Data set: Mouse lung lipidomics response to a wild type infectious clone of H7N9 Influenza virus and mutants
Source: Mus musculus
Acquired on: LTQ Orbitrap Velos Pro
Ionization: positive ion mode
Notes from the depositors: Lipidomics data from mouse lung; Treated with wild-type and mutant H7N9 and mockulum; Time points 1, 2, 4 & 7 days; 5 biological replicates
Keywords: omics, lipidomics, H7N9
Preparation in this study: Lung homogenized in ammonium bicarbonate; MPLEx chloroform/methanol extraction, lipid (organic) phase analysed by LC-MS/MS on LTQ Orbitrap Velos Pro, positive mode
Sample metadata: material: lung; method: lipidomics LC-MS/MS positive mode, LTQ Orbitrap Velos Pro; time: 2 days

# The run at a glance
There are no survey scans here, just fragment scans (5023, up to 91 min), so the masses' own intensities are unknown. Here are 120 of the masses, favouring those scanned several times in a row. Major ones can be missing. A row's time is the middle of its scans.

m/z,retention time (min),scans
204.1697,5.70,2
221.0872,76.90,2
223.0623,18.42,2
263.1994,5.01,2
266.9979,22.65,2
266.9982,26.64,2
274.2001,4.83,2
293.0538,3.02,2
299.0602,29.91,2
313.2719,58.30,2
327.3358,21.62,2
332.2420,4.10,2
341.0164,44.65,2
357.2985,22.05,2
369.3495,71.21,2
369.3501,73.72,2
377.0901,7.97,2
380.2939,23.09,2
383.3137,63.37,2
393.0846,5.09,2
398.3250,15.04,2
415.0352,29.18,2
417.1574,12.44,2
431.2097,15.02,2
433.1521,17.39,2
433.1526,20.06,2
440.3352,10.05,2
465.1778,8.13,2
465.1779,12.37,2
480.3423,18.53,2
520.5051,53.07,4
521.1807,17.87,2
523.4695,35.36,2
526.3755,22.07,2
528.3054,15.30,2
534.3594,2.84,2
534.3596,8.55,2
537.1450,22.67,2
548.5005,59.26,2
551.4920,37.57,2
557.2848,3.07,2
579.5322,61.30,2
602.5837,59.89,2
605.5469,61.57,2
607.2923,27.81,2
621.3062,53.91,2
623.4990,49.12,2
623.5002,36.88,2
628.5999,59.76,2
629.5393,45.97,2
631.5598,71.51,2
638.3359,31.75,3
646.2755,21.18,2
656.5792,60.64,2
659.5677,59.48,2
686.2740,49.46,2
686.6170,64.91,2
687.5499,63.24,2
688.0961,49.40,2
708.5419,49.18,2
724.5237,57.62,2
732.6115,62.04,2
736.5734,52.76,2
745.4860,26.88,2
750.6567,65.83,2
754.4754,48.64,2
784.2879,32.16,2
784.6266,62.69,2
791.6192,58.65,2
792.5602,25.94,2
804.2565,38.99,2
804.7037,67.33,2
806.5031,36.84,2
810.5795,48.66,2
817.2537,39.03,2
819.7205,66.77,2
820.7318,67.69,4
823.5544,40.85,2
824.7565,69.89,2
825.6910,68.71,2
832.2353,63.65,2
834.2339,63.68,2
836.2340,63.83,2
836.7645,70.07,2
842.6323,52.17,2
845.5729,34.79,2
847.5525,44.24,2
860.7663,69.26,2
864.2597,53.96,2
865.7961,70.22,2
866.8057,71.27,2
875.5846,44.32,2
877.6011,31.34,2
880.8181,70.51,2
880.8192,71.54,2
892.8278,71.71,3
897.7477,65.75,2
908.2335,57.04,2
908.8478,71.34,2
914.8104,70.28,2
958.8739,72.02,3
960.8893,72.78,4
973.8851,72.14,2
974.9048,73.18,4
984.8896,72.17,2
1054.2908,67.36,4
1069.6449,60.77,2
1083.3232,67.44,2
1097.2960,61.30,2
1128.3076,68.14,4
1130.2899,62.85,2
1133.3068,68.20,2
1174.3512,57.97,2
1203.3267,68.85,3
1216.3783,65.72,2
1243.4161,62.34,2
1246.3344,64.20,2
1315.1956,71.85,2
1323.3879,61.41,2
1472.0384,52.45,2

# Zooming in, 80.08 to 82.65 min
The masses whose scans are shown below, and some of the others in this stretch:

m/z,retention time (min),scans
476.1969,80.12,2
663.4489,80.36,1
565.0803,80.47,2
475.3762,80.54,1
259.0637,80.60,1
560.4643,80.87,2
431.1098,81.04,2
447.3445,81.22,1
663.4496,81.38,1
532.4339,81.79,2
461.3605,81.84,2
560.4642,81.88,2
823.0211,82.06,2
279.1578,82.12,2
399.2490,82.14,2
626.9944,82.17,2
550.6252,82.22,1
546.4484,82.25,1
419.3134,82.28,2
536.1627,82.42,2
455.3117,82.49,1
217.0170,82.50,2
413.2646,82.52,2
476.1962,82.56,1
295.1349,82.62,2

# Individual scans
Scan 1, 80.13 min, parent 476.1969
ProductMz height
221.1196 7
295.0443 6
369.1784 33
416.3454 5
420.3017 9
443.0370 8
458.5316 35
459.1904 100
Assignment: Reads as siloxane background ion. This scan alone may not settle the call.

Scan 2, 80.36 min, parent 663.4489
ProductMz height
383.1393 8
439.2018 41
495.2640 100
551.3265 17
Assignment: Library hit: Tris(2,4-di-tert-butylphenyl)phosphate; C42H63O4P; [M+H]+; c1(C(C)(C)C)ccc(OP(=O)(Oc2ccc(C(C)(C)C)cc2C(C)(C)C)Oc2ccc(C(C)(C)C)cc2C(C)(C)C)c(C(C)(C)C)c1. Belongs to Organic acids and derivatives > Organic phosphoric acids and derivatives.
Peaks: 551.3265 C34H48O4P+; 495.2640 C30H40O4P+; 439.2018 C26H32O4P+; 383.1393 C22H24O4P+

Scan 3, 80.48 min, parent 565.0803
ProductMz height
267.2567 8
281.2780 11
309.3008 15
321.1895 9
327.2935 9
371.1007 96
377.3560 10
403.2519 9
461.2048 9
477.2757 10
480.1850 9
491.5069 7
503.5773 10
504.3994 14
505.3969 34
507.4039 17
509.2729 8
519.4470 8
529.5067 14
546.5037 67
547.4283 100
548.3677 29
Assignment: Ion formula probably C16H27N2O16P2+.

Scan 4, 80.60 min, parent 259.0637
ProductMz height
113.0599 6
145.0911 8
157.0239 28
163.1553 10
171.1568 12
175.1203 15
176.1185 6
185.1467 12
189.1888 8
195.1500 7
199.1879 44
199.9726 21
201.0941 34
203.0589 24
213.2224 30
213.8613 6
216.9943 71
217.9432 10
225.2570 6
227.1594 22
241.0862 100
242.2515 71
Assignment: Low-mass fragments fit 113.0599 C6H9O2+.

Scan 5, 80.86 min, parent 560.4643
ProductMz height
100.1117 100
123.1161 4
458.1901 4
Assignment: Ion formula C35H62NO4+; adduct and structure open.
Peaks: 123.1161 C9H15+; 100.1117 C6H14N+

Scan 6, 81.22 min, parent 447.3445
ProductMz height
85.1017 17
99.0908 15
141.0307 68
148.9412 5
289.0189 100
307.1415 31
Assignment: Low-mass fragments fit 99.0908 C5H11N2+, 85.1017 C6H13+.

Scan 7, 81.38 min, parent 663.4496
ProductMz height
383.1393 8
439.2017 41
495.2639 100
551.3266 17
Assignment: Tris(2,4-di-tert-butylphenyl)phosphate, C42H63O4P, [M+H]+, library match (level 2). SMILES CC(C)(C)c1ccc(OP(=O)(Oc2ccc(C(C)(C)C)cc2C(C)(C)C)Oc2ccc(C(C)(C)C)cc2C(C)(C)C)c(C(C)(C)C)c1. Belongs to Organic phosphoric acids and derivatives.
Peaks: 551.3266 C34H48O4P+; 495.2639 C30H40O4P+; 439.2017 C26H32O4P+; 383.1393 C22H24O4P+

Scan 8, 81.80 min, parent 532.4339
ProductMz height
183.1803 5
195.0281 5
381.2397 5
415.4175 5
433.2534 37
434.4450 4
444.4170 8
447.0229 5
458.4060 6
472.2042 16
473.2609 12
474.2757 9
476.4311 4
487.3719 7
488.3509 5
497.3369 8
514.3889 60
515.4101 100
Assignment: Ion formula probably C33H58NO4+.

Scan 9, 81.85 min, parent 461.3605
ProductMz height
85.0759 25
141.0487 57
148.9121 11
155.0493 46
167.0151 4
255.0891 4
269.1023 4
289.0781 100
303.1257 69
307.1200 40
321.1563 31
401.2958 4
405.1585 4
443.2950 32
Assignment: Ion formula C29H49O4+; adduct and structure open. This scan alone may not settle the call. Much of the strong signal is not assigned to this ion.

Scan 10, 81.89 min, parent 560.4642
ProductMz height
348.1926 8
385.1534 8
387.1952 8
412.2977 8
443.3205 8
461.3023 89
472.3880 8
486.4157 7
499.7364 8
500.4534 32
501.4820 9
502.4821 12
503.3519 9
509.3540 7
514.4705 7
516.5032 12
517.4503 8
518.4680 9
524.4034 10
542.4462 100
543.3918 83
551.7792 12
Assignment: Ion formula probably C35H62NO4+. This scan alone may not settle the call.

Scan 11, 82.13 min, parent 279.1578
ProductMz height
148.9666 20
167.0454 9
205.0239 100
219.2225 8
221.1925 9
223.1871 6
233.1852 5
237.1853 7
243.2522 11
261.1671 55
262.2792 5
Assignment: Ion formula C16H23O4+; adduct and structure open. This scan alone may not settle the call. Much of the strong signal is not assigned to this ion.

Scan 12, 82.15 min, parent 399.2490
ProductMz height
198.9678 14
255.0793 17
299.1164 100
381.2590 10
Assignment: Ion formula C18H40O7P+; adduct and structure open. This scan alone may not settle the call. Much of the strong signal is not assigned to this ion.

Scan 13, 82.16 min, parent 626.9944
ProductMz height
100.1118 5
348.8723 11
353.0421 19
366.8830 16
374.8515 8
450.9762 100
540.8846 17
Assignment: Reads as inorganic or metal-containing ion.

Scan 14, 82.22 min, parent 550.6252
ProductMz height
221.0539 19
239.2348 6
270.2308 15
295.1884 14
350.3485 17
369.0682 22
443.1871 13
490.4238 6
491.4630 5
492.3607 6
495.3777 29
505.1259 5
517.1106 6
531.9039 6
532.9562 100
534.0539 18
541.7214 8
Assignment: Ion formula probably C38H80N+.

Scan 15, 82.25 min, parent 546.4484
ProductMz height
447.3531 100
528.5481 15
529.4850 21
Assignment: Ion formula probably C34H60NO4+. This scan alone may not settle the call.

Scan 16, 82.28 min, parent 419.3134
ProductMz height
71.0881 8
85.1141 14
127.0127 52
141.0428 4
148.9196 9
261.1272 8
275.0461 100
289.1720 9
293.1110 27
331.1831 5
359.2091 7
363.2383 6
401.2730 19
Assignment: Ion formula probably C26H43O4+. This scan alone may not settle the call. Much of the strong signal is not assigned to this ion.

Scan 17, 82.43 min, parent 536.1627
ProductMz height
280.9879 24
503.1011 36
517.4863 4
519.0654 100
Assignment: Reads as siloxane background ion. This scan alone may not settle the call.

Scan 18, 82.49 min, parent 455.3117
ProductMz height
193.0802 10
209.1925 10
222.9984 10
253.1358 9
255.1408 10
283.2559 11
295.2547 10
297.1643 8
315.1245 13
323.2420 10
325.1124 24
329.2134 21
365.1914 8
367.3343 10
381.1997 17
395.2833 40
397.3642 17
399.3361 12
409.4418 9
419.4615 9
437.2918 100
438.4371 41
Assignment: Ion formula probably C27H44NaO4+. This scan alone may not settle the call.

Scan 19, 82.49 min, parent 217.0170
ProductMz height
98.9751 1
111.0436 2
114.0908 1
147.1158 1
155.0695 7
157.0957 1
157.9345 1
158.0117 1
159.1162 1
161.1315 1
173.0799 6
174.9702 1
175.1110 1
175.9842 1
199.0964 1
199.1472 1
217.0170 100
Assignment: Losses from the precursor: C3H6 to 174.9702. Low-mass fragments fit 111.0436 C6H7O2+.

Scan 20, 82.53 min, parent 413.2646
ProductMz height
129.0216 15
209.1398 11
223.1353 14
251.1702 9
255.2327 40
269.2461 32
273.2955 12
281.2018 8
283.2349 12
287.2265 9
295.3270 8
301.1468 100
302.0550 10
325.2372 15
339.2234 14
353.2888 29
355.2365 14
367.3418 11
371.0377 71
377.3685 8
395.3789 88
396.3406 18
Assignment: Ion formula probably C24H38NaO4+. Much of the strong signal is not assigned to this ion.

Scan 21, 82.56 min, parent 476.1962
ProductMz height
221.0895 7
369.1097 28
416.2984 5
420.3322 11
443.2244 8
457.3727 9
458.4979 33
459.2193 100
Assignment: Reads as siloxane background ion. This scan alone may not settle the call.

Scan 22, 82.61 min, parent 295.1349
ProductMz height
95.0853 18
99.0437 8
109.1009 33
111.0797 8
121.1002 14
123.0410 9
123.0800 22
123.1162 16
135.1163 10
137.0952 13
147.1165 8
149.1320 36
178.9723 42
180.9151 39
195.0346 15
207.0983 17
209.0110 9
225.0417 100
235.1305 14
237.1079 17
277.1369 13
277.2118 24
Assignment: Low-mass fragments fit 149.1320 C11H17+, 147.1165 C11H15+, 135.1163 C10H15+, 123.1162 C9H15+, 123.0800 C8H11O+, 121.1002 C9H13+, 109.1009 C8H13+, 99.0437 C5H7O2+, 95.0853 C7H11+.

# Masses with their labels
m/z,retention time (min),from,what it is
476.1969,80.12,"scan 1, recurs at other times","probably a siloxane background ion (perhaps background, or a peak's tail)"
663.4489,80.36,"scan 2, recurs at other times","putatively Tris(2,4-di-tert-butylphenyl)phosphate, C42H63O4P [M+H]+, usually a lab contaminant (perhaps background, or a peak's tail)"
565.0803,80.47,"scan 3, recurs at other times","tentatively C16H27N2O16P2+ (perhaps background, or a peak's tail)"
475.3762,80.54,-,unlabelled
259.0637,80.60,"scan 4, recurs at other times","unlabelled (perhaps background, or a peak's tail)"
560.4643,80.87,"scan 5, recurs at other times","C35H62NO4+ (perhaps background, or a peak's tail)"
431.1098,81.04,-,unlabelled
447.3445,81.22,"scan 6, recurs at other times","unlabelled (perhaps background, or a peak's tail)"
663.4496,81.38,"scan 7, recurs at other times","putatively Tris(2,4-di-tert-butylphenyl)phosphate, C42H63O4P [M+H]+, usually a lab contaminant (perhaps background, or a peak's tail)"
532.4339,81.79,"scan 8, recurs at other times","tentatively C33H58NO4+ (perhaps background, or a peak's tail)"
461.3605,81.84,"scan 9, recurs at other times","probably C29H49O4+ (the spectrum may be mixed) (perhaps background, or a peak's tail)"
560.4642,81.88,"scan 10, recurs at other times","tentatively C35H62NO4+ (perhaps background, or a peak's tail)"
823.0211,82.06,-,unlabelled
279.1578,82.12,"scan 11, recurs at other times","probably C16H23O4+ (the spectrum may be mixed) (perhaps background, or a peak's tail)"
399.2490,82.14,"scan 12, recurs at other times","probably C18H40O7P+ (the spectrum may be mixed) (perhaps background, or a peak's tail)"
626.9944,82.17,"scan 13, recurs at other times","probably an inorganic or metal-containing ion (perhaps background, or a peak's tail)"
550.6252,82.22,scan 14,tentatively C38H80N+
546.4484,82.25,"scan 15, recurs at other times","tentatively C34H60NO4+ (perhaps background, or a peak's tail)"
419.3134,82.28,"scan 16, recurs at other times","tentatively C26H43O4+ (the spectrum may be mixed) (perhaps background, or a peak's tail)"
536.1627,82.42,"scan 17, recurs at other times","probably a siloxane background ion (perhaps background, or a peak's tail)"
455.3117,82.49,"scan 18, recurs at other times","tentatively C27H44NaO4+ (perhaps background, or a peak's tail)"
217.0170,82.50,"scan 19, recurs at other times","unlabelled (perhaps background, or a peak's tail)"
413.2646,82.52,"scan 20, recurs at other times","tentatively C24H38NaO4+ (the spectrum may be mixed) (perhaps background, or a peak's tail)"
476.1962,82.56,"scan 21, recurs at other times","probably a siloxane background ion (perhaps background, or a peak's tail)"
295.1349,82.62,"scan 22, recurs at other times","unlabelled (perhaps background, or a peak's tail)"